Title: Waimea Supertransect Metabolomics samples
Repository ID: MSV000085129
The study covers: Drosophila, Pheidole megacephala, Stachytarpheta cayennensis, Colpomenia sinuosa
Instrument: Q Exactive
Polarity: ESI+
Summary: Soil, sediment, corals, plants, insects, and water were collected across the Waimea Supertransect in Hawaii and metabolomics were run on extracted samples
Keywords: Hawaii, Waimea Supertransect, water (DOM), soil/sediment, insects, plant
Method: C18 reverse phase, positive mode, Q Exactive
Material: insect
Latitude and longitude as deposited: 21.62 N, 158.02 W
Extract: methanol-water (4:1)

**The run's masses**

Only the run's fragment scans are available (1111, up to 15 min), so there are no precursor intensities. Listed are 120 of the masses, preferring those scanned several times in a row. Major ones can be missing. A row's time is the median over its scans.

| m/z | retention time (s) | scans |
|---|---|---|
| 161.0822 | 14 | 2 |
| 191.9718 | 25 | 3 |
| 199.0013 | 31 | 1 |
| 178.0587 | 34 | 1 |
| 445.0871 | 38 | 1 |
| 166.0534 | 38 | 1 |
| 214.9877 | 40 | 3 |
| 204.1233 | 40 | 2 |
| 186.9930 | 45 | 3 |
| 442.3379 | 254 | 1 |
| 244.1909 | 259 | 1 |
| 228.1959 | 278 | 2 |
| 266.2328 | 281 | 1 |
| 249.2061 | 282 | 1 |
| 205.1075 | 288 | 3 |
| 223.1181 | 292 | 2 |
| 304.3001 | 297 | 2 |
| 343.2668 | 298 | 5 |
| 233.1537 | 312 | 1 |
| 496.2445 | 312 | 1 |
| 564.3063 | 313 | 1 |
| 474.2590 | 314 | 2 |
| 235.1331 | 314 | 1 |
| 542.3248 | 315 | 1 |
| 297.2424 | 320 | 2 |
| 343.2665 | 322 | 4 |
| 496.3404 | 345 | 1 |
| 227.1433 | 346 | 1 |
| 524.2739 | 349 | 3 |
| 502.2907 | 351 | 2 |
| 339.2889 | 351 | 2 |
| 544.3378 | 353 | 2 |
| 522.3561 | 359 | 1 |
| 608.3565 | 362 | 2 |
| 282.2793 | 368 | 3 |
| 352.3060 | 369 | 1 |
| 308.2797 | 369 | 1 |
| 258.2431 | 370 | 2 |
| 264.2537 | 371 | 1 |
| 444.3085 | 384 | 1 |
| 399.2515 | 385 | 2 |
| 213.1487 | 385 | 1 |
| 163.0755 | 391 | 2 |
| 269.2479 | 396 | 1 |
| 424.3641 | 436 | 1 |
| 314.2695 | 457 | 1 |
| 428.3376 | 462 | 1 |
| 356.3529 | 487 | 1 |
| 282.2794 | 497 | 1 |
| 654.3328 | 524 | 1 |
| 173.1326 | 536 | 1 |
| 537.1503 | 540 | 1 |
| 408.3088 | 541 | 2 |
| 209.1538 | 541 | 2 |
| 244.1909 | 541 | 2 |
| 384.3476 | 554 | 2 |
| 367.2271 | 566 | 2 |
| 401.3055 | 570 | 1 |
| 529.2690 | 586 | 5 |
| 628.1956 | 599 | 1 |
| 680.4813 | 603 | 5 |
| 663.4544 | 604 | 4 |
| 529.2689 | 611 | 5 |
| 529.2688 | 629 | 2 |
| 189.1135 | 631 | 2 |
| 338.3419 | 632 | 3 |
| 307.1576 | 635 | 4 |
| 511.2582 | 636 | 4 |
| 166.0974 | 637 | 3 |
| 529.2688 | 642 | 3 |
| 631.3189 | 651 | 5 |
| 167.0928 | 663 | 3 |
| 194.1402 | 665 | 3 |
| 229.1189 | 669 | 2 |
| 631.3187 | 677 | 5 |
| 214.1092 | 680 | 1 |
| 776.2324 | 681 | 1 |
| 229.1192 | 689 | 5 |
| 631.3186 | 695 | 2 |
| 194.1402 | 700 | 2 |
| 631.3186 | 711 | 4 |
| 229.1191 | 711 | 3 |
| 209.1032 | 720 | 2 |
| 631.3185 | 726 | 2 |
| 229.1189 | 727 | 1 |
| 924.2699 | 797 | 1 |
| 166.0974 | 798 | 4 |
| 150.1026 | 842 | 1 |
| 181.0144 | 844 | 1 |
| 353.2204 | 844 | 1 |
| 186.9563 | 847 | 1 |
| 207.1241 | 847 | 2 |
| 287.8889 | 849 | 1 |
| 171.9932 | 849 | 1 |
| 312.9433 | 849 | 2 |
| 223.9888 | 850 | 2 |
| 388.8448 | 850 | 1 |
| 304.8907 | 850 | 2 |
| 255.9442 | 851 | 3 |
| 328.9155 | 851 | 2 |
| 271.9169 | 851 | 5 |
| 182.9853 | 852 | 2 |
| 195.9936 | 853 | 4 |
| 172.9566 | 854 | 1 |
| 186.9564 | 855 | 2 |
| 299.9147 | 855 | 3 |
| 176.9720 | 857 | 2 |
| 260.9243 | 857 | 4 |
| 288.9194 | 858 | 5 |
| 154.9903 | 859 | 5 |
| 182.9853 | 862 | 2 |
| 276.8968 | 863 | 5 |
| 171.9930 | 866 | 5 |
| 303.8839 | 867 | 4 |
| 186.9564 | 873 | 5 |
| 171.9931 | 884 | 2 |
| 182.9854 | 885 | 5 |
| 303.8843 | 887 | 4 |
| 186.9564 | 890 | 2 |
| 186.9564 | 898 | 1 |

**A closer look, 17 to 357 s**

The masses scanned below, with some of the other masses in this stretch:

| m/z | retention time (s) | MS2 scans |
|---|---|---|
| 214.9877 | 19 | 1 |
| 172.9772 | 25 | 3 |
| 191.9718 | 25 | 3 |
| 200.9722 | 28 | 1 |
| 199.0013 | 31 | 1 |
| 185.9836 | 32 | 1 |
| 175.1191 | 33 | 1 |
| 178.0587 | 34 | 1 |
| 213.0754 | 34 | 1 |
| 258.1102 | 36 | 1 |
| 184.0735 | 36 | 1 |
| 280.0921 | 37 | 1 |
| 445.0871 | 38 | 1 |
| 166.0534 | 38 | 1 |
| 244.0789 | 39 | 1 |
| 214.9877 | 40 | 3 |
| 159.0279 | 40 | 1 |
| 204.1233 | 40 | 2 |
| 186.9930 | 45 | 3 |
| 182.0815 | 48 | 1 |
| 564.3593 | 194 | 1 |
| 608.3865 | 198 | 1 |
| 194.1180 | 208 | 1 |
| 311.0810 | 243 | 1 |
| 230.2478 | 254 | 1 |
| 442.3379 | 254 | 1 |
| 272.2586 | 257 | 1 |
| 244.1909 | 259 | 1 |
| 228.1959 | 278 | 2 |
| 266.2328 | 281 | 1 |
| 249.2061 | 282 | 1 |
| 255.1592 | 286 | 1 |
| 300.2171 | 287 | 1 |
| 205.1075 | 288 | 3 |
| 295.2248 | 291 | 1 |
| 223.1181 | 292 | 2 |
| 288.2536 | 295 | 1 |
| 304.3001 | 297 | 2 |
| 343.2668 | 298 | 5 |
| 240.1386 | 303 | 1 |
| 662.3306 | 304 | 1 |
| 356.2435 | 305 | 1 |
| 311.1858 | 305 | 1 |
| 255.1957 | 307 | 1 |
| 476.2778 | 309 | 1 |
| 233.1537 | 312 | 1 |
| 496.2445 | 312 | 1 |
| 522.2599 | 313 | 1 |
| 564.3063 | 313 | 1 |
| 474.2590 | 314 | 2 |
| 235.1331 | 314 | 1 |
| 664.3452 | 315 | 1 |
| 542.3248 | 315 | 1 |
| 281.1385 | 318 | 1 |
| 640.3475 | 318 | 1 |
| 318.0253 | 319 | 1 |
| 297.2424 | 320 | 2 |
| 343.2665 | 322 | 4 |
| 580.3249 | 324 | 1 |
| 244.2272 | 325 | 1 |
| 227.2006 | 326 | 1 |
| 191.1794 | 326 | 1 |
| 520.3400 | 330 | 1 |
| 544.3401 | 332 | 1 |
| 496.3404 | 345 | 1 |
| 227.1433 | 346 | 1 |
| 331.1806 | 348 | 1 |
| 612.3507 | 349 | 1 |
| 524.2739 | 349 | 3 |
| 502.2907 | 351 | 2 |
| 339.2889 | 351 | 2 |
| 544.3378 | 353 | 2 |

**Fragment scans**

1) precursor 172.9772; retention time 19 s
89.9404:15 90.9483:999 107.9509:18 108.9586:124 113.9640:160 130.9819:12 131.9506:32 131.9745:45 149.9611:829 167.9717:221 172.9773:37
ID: Likely inorganic or metal-containing ion. Confidence 0.80.

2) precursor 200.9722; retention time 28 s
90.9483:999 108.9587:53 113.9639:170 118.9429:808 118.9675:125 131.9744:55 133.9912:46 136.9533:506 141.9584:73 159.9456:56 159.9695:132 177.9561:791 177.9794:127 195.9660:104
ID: Likely inorganic or metal-containing ion. Confidence 0.80.

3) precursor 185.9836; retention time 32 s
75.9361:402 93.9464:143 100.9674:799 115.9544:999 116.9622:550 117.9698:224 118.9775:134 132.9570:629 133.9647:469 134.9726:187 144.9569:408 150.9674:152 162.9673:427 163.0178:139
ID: Likely inorganic or metal-containing ion. Confidence 0.80.

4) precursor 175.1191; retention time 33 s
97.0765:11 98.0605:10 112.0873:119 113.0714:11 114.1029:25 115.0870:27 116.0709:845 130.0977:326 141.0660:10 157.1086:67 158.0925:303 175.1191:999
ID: [M+H]+ of C6H14N4O2, probably Arginine, NC(N)=NCCCC(N)C(=O)O. Confidence 0.88. Likely class: Carboxylic acids and derivatives.
Structure candidates for C6H14N4O2 [M+H]+, most likely first:
  Arginine, NC(N)=NCCCC(N)C(=O)O 88%
  none of these 12%
Peak formulas, by exact mass:
  112.0873 = C5H10N3+ (CH5NO2 lost)
  116.0709 = C5H10NO2+ (*CCCC(N)C(=O)O)
  130.0977 = C5H12N3O+ (CH3NO lost)
  157.1086 = C6H13N4O+ (H2O lost)
  158.0925 = C6H12N3O2+ (NH3 lost)
  175.1191 = C6H15N4O2+ (precursor)

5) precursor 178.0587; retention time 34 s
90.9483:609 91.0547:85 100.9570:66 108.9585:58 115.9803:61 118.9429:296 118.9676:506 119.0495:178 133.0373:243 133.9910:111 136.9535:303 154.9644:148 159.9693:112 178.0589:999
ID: Ion formula C6H9N3NaO2+; adduct and structure open. A better scan would help confirm this. Some main peaks are unassigned, so the spectrum may be mixed.

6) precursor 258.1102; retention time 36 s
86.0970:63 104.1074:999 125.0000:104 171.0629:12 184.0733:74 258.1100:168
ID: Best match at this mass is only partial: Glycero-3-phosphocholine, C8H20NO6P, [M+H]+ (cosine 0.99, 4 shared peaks). Ranked ion formulas (unconfirmed): C8H21NO6P+, score 0.58; C10H21KNO4+, score 0.10; C13H15F3NO+, score 0.08. If C8H21NO6P+: assigned ions: 184.0733 C5H15NO4P+, 125.0000 C2H6O4P+, 104.1074 C5H14NO+, 86.0970 C5H12N+.

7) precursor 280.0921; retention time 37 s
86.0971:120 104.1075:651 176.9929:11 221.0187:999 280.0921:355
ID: [M+Na]+ of C8H20NO6P: Glycero-3-phosphocholine, C[N+](C)(C)CCOP(=O)([O-])OCC(O)CO. Confidence 0.98. Likely class: Glycerophospholipids.
Structure candidates for C8H20NO6P [M+Na]+, most likely first:
  Glycero-3-phosphocholine, C[N+](C)(C)CCOP(=O)([O-])OCC(O)CO 98%
  none of these 2%
Peak formulas, by exact mass:
  86.0971 = C5H12N+ (C3H8NaO6P lost)
  104.1075 = C5H14NO+ choline
  221.0187 = C5H11NaO6P+ (*CCOP(=O)([O-])OCC(O)CO)
  280.0921 = C8H20NNaO6P+ (precursor)

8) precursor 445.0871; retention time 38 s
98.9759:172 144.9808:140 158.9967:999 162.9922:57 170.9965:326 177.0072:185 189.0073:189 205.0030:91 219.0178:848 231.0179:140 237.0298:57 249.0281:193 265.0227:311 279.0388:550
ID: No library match. No confident formula.

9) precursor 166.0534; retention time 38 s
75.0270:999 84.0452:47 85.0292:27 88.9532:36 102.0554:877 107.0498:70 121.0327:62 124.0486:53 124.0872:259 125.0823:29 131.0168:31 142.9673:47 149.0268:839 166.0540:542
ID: [M+H]+ of C5H11NO3S, probably Methionine sulfoxide, C[S+]([O-])CCC(N)C(=O)O. Confidence 0.87. Likely class: Carboxylic acids and derivatives.
Structure candidates for C5H11NO3S [M+H]+, most likely first:
  Methionine sulfoxide, C[S+]([O-])CCC(N)C(=O)O 87%
  none of these 13%
Peak formulas, by exact mass:
  75.0270 = C3H7S+ (C2H5NO3 lost)
  84.0452 = C4H6NO+
  102.0554 = C4H8NO2+ (*CCC(N)C(=O)O)
  121.0327 = C4H9O2S+ (CH3NO lost)
  149.0268 = C5H9O3S+ (NH3 lost)
  166.0540 = C5H12NO3S+ (precursor)

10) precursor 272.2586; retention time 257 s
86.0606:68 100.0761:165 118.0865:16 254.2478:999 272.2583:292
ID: Likely formula C16H33NO2 ([M+H]+, ion C16H34NO2+).

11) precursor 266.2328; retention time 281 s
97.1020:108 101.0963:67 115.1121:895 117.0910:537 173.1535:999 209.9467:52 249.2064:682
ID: [M+NH4]+ of C13H28O4, probably Tri(propylene glycol) butyl ether, CCCCOCC(C)OCC(C)OCC(C)O. Confidence 0.71. Likely class: Organooxygen compounds.
Structure candidates for C13H28O4 [M+NH4]+, most likely first:
  Tri(propylene glycol) butyl ether, CCCCOCC(C)OCC(C)OCC(C)O 71%
  3-[3-(3-butoxypropoxy)propoxy]propan-1-ol, CCCCOCCCOCCCOCCCO 8%
  none of these 21%
Peak formulas, by exact mass:
  97.1020 = C7H13+
  101.0963 = C6H13O+
  115.1121 = C7H15O+ (*C(C)COCCCC)
  117.0910 = C6H13O2+ (*CC(C)OCC(C)O)
  173.1535 = C10H21O2+ (*C(C)COC(C)COCCCC)
  249.2064 = C13H29O4+ (NH3 lost)

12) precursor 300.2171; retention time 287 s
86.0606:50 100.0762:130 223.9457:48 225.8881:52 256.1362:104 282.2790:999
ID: Tentative composition C16H30NO4+. This spectrum alone may not be enough to confirm it. Some main peaks are unassigned, so the spectrum may be mixed.

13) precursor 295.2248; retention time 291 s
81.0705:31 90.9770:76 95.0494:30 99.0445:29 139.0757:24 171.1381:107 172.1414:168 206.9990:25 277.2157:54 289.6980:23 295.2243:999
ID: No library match. No confident formula. Losses from the precursor: H2O to 277.2157. Fragments with one fitting formula: 95.0494 C6H7O+, 81.0705 C6H9+.

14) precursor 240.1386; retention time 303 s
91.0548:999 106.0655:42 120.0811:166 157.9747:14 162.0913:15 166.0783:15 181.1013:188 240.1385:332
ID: [M+H]+ of C16H17NO; best candidate, uncertain: N,N-dibenzylacetamide, CC(=O)N(Cc1ccccc1)Cc1ccccc1. Confidence 0.59. Likely class: Benzene and substituted derivatives.
Structure candidates for C16H17NO [M+H]+, most likely first:
  N,N-dibenzylacetamide, CC(=O)N(Cc1ccccc1)Cc1ccccc1 59%
  none of these 41%
Peak formulas, by exact mass:
  91.0548 = C7H7+ (C9H11NO lost)
  106.0655 = C7H8N+ (C9H10O lost)
  120.0811 = C8H10N+ (C8H8O lost)
  181.1013 = C14H13+ (C2H5NO lost)
  240.1385 = C16H18NO+ (precursor)

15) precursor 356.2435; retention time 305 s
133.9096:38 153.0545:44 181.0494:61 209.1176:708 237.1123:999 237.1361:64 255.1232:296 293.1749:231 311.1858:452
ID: Likely formula C19H30O5 ([M+NH4]+, ion C19H34NO5+). Confidence 0.87.
Peak formulas, by exact mass:
  153.0545 = C8H9O3+
  181.0494 = C9H9O4+
  209.1176 = C12H17O3+ (C7H17NO2 lost)
  255.1232 = C13H19O5+ (C6H15N lost)
  293.1749 = C17H25O4+
  311.1858 = C17H27O5+ (C2H7N lost)

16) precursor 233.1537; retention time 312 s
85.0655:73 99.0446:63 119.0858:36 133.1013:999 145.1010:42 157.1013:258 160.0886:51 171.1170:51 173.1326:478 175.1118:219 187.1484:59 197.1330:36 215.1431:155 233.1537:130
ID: Ion formula C15H21O2+; adduct and structure open. Confidence 0.99.
Structure candidates, most likely first:
  1-(2,4,6-trimethylphenyl)hexane-2,5-dione, CC(=O)CCC(=O)Cc1c(C)cc(C)cc1C as [M+H]+ 41%
  5-hydroxy-3-methyl-5-(2,4,6-trimethylphenyl)pentanoic acid, Cc1cc(C)c(C(O)CC(C)CC(=O)O)c(C)c1 as [M+H-H2O]+ 4%
  none of these 55%
Peak formulas, by exact mass:
  85.0655 = C5H9O+ (C10H12O lost)
  99.0446 = C5H7O2+ (C10H14 lost)
  133.1013 = C10H13+ (C5H8O2 lost)
  145.1010 = C11H13+ (C4H8O2 lost)
  157.1013 = C12H13+ (C3H8O2 lost)
  171.1170 = C13H15+ (C2H6O2 lost)
  173.1326 = C13H17+ (C2H4O2 lost)
  175.1118 = C12H15O+ (C3H6O lost)
  187.1484 = C14H19+ (CH2O2 lost)
  215.1431 = C15H19O+ (H2O lost)
  233.1537 = C15H21O2+ (precursor)

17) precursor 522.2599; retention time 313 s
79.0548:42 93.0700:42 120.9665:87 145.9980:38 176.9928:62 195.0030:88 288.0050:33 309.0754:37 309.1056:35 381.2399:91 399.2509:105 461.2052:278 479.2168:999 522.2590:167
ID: Ion formula C25H42NNaO7P+; adduct and structure open.

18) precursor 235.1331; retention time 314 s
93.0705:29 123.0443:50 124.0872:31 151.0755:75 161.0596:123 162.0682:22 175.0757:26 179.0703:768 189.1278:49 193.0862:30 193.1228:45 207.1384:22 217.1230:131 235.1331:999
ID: Ion formula C14H19O3+; adduct and structure open. Confidence 1.00.
Peak formulas, by exact mass:
  123.0443 = C7H7O2+ (C7H12O lost)
  151.0755 = C9H11O2+ (C5H8O lost)
  161.0596 = C10H9O2+ (C4H10O lost)
  179.0703 = C10H11O3+ (C4H8 lost)
  189.1278 = C13H17O+ (CH2O2 lost)
  193.1228 = C12H17O2+ (C2H2O lost)
  217.1230 = C14H17O2+ (H2O lost)
  235.1331 = C14H19O3+ (precursor)

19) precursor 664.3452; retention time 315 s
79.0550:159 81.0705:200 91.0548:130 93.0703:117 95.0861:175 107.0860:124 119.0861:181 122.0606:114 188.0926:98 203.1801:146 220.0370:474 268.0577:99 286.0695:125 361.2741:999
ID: Likely formula C31H54NO12P ([M+H]+, ion C31H55NO12P+). Confidence 0.86. Likely class: Glycerophospholipids.
Structure candidates for C31H54NO12P [M+H]+, most likely first:
  CCCCCC=CCC=CCC=CCC=CCCCC(=O)OC(CO)COP(=O)(O)OCCNCC1(O)OCC(O)C(O)C1O (in silico) 15%
  CCCCCC=CCC=CCC=CCC=CCCCC(=O)OCC(O)COP(=O)(O)OCCNCC1(O)OCC(O)C(O)C1O (in silico) 3%
  none of these 82%
Peak formulas, by exact mass:
  79.0550 = C6H7+
  81.0705 = C6H9+
  91.0548 = C7H7+
  93.0703 = C7H9+
  95.0861 = C7H11+
  107.0860 = C8H11+
  119.0861 = C9H11+
  122.0606 = C7H8NO+
  188.0926 = C8H14NO4+
  203.1801 = C15H23+
  220.0370 = C7H11NO5P+
  286.0695 = C8H17NO8P+
  361.2741 = C23H37O3+

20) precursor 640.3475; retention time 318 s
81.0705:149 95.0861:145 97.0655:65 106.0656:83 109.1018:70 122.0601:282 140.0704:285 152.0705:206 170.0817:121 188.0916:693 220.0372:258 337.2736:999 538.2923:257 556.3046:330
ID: Likely formula C29H54NO12P ([M+H]+, ion C29H55NO12P+). Confidence 0.91.
Structure candidates for C29H54NO12P [M+H]+, most likely first:
  CCCCCC=CCC=CCCCCCCCC(=O)OCC(O)COP(=O)(O)OCCNCC1(O)OCC(O)C(O)C1O 39%
  CCCCCC=CCC=CCCCCCCCC(=O)OC(CO)COP(=O)(O)OCCNCC1(O)OCC(O)C(O)C1O 27%
  Hexosyl LPE 18:2, CCCCCC=CCC=CCCCCCCCC(=O)OC(CO)COP(=O)(O)OCCNC1OC(CO)C(O)C(O)C1O 6%
  none of these 28%
Peak formulas, by exact mass:
  81.0705 = C6H9+
  95.0861 = C7H11+
  97.0655 = C6H9O+
  106.0656 = C7H8N+
  109.1018 = C8H13+
  122.0601 = C7H8NO+
  140.0704 = C7H10NO2+
  152.0705 = C8H10NO2+
  170.0817 = C8H12NO3+
  188.0916 = C8H14NO4+
  220.0372 = C7H11NO5P+
  556.3046 = C28H47NO8P+

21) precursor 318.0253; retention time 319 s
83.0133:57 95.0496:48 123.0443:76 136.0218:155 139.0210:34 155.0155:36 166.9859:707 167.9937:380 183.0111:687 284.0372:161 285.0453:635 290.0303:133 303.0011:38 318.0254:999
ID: Likely formula C15H11NO3S2 ([M+H]+, ion C15H12NO3S2+). Confidence 0.99. Likely class: Benzothiazoles.
Peak formulas, by exact mass:
  83.0133 = C4H3O2+
  95.0496 = C6H7O+
  123.0443 = C7H7O2+ (C8H5NOS2 lost)
  136.0218 = C7H6NS+ (C8H6O3S lost)
  139.0210 = C7H7OS+ (C8H5NO2S lost)
  166.9859 = C7H5NS2+•
  167.9937 = C7H6NS2+ (C8H6O3 lost)
  183.0111 = C8H7O3S+ (C7H5NS lost)
  318.0254 = C15H12NO3S2+ (precursor)

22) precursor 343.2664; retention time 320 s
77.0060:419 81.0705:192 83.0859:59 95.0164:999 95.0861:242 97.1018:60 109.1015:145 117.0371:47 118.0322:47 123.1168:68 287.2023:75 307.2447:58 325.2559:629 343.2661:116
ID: Likely formula C20H38O2S ([M+H]+, ion C20H39O2S+). Confidence 0.76.
Structure candidates for C20H38O2S [M+H]+, most likely first:
  CCCCCC=CCC=CCCCCCCCCS(=O)CCO (in silico) 18%
  none of these 82%
Peak formulas, by exact mass:
  77.0060 = C2H5OS+
  81.0705 = C6H9+
  83.0859 = C6H11+
  95.0164 = C2H7O2S+
  95.0861 = C7H11+
  97.1018 = C7H13+
  109.1015 = C8H13+
  117.0371 = C5H9OS+
  123.1168 = C9H15+
  343.2661 = C20H39O2S+ (precursor)

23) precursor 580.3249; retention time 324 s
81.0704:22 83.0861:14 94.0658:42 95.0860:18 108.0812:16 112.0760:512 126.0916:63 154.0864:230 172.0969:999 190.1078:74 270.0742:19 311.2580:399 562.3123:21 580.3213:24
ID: Ion formula C27H51NO10P+; adduct and structure open. Confidence 0.94. Likely class: Glycerophospholipids.
Peak formulas, by exact mass:
  94.0658 = C6H8N+
  112.0760 = C6H10NO+
  126.0916 = C7H12NO+
  154.0864 = C8H12NO2+
  172.0969 = C8H14NO3+
  190.1078 = C8H16NO4+
  311.2580 = C19H35O3+
  580.3213 = C27H51NO10P+ (precursor)

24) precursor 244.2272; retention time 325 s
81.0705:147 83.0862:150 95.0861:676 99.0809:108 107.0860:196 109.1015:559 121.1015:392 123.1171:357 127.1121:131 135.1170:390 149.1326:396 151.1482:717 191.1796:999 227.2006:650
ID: Ion formula C14H30NO2+; adduct and structure open. Confidence 1.00.
Peak formulas, by exact mass:
  81.0705 = C6H9+
  83.0862 = C6H11+ (C8H19NO2 lost)
  95.0861 = C7H11+
  99.0809 = C6H11O+ (C8H19NO lost)
  107.0860 = C8H11+
  109.1015 = C8H13+
  121.1015 = C9H13+
  123.1171 = C9H15+
  127.1121 = C8H15O+ (C6H15NO lost)
  149.1326 = C11H17+
  151.1482 = C11H19+
  191.1796 = C14H23+ (2 H2O + NH3 lost)
  227.2006 = C14H27O2+ (NH3 lost)

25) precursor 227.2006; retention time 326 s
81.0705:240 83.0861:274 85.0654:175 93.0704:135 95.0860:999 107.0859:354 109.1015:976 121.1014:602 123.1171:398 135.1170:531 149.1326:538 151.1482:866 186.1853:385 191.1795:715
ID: Ion formula C14H27O2+; adduct and structure open. Confidence 1.00.
Peak formulas, by exact mass:
  81.0705 = C6H9+ (C8H18O2 lost)
  83.0861 = C6H11+ (C8H16O2 lost)
  85.0654 = C5H9O+ (C9H18O lost)
  93.0704 = C7H9+
  95.0860 = C7H11+ (C7H16O2 lost)
  107.0859 = C8H11+
  109.1015 = C8H13+ (C6H14O2 lost)
  121.1014 = C9H13+
  123.1171 = C9H15+ (C5H12O2 lost)
  149.1326 = C11H17+
  151.1482 = C11H19+ (C3H8O2 lost)
  191.1795 = C14H23+ (2 H2O lost)

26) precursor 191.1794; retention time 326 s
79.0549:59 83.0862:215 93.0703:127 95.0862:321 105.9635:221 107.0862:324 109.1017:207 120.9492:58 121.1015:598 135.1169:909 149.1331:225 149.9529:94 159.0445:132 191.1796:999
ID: Ion formula C14H23+; adduct and structure open. Confidence 1.00.
Peak formulas, by exact mass:
  79.0549 = C6H7+ (C8H16 lost)
  83.0862 = C6H11+ (C8H12 lost)
  93.0703 = C7H9+ (C7H14 lost)
  95.0862 = C7H11+ (C7H12 lost)
  107.0862 = C8H11+ (C6H12 lost)
  109.1017 = C8H13+ (C6H10 lost)
  121.1015 = C9H13+ (C5H10 lost)
  135.1169 = C10H15+ (C4H8 lost)
  149.1331 = C11H17+ (C3H6 lost)
  191.1796 = C14H23+ (precursor)

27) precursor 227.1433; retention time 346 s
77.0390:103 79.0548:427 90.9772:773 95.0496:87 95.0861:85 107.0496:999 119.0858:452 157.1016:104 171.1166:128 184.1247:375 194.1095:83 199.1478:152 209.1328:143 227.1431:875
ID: Tentative composition C16H19O+. Confidence 0.84.
Peak formulas, by exact mass:
  77.0390 = C6H5+ (C10H14O lost)
  79.0548 = C6H7+ (C10H12O lost)
  95.0496 = C6H7O+ (C10H12 lost)
  95.0861 = C7H11+ (C9H8O lost)
  107.0496 = C7H7O+ (C9H12 lost)
  119.0858 = C9H11+ (C7H8O lost)
  157.1016 = C12H13+ (C4H6O lost)
  171.1166 = C13H15+ (C3H4O lost)
  184.1247 = C14H16+•
  209.1328 = C16H17+ (H2O lost)
  227.1431 = C16H19O+ (precursor)

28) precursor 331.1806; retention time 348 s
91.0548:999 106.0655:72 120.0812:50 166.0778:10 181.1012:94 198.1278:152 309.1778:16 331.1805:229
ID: Likely formula C22H22N2O ([M+H]+, ion C22H23N2O+). Confidence 0.97.
Peak formulas, by exact mass:
  91.0548 = C7H7+
  106.0655 = C7H8N+
  120.0812 = C8H10N+
  181.1012 = C14H13+ (C8H10N2O lost)
  198.1278 = C14H16N+ (C8H7NO lost)
  331.1805 = C22H23N2O+ (precursor)

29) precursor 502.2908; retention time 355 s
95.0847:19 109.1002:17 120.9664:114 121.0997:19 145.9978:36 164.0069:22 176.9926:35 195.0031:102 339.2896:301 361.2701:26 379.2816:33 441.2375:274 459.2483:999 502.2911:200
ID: C23H46NO7P, seen as [M+Na]+: LPE 18:1. Double-bond position and branching are not determined. (lysophosphatidylethanolamine).
Peak formulas, by exact mass:
  145.9978 = C2H6NNaO3P+
  176.9926 = C3H7NaO5P+
  195.0031 = C3H9NaO6P+
  459.2483 = C21H41NaO7P+ (C2H5N lost)
  502.2911 = C23H46NNaO7P+ (precursor)

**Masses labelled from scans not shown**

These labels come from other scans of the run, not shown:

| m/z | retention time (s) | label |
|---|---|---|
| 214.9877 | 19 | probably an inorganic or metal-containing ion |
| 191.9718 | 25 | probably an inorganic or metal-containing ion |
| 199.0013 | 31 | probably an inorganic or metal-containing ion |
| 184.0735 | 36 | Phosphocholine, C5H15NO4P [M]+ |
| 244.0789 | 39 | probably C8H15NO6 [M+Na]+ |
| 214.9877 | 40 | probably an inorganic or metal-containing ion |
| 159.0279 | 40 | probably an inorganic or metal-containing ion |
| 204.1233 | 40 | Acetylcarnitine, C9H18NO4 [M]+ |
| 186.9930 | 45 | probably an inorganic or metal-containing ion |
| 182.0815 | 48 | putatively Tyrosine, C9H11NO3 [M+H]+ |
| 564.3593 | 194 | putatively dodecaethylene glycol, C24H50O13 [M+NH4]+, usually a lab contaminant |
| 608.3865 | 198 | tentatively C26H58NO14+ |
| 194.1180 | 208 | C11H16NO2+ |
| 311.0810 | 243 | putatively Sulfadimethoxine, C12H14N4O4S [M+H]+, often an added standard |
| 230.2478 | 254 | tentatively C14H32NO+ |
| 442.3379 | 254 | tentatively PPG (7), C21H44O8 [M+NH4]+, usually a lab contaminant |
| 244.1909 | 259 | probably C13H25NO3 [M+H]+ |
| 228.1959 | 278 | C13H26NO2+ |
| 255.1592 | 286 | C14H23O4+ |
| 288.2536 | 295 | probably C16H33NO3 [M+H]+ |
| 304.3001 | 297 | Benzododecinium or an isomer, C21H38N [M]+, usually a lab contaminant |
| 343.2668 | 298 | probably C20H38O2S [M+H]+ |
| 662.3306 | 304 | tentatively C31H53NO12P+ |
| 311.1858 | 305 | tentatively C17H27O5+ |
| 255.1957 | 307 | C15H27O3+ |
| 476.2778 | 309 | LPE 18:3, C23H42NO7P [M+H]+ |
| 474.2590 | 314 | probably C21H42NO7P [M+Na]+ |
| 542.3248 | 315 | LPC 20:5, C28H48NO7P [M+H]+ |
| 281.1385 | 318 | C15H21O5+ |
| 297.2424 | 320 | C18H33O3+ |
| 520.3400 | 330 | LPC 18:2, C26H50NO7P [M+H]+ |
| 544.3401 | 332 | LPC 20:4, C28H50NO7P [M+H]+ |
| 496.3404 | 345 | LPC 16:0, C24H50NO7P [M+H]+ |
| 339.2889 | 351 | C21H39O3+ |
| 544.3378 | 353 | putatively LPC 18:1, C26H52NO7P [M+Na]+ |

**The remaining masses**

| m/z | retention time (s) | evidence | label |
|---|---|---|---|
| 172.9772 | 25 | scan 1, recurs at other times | probably an inorganic or metal-containing ion (perhaps background, or a peak's tail) |
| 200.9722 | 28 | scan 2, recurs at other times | probably an inorganic or metal-containing ion (perhaps background, or a peak's tail) |
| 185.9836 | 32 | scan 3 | probably an inorganic or metal-containing ion |
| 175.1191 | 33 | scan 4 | likely Arginine, C6H14N4O2 [M+H]+ |
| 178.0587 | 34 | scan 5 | probably C6H9N3NaO2+ (the spectrum may be mixed) |
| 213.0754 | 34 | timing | probably [M+K]+ of the molecule that gives 175.1191 (likely Arginine) |
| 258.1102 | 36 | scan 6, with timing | probably [M+H]+ of the molecule that gives 280.0921 (Glycero-3-phosphocholine) |
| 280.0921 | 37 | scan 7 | Glycero-3-phosphocholine, C8H20NO6P [M+Na]+ |
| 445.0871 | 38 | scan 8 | unlabelled |
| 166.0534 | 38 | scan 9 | likely Methionine sulfoxide, C5H11NO3S [M+H]+ |
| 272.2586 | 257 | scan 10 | probably C16H33NO2 [M+H]+ |
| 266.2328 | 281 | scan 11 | likely Tri(propylene glycol) butyl ether, C13H28O4 [M+NH4]+, usually a lab contaminant |
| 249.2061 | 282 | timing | probably [M+H]+ of the molecule that gives 266.2328 (likely Tri(propylene glycol) butyl ether), usually a lab contaminant |
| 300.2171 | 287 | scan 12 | tentatively C16H30NO4+ (the spectrum may be mixed) |
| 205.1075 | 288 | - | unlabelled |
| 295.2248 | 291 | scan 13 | unlabelled |
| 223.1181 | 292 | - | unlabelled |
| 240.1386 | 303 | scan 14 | tentatively N,N-dibenzylacetamide, C16H17NO [M+H]+ |
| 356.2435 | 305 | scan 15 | probably C19H30O5 [M+NH4]+ |
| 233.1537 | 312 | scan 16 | C15H21O2+ |
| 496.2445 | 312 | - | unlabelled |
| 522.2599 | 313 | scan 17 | probably C25H42NNaO7P+ |
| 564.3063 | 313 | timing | probably [M+Na]+ of the molecule that gives 542.3248 (LPC 20:5) |
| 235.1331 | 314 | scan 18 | C14H19O3+ |
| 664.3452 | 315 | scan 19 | probably C31H54NO12P [M+H]+ |
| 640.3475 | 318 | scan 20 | probably C29H54NO12P [M+H]+ |
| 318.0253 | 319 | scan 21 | probably C15H11NO3S2 [M+H]+ |
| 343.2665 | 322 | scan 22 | probably C20H38O2S [M+H]+ |
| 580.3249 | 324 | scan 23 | C27H51NO10P+ |
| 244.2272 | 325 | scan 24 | C14H30NO2+ |
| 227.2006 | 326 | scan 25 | C14H27O2+ |
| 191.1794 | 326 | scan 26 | C14H23+ |
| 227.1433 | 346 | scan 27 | tentatively C16H19O+ |
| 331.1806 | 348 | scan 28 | probably C22H22N2O [M+H]+ |
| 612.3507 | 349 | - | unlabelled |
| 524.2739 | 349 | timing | probably [M+2Na-H]+ of the molecule that gives 502.2907 (putatively LPE 18:1) |
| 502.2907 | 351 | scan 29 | putatively LPE 18:1, C23H46NO7P [M+Na]+ |

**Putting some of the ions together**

- At 33 s, 2 masses probably come from one molecule, likely Arginine (C6H14N4O2): 175.1191 [M+H]+ and 213.0754 [M+K]+.
- At 37 s, 2 masses probably come from one molecule, Glycero-3-phosphocholine (C8H20NO6P): 280.0921 [M+Na]+ and 258.1102 [M+H]+.
- At 281 s, 2 masses probably come from one molecule, likely Tri(propylene glycol) butyl ether (C13H28O4), usually a lab contaminant: 266.2328 [M+NH4]+ and 249.2061 [M+H]+.
- At 315 s, 2 masses probably come from one molecule, LPC 20:5 (C28H48NO7P): 542.3248 [M+H]+ and 564.3063 [M+Na]+.
- At 351 s, 2 masses probably come from one molecule, putatively LPE 18:1 (C23H46NO7P): 502.2907 [M+Na]+ and 524.2739 [M+2Na-H]+.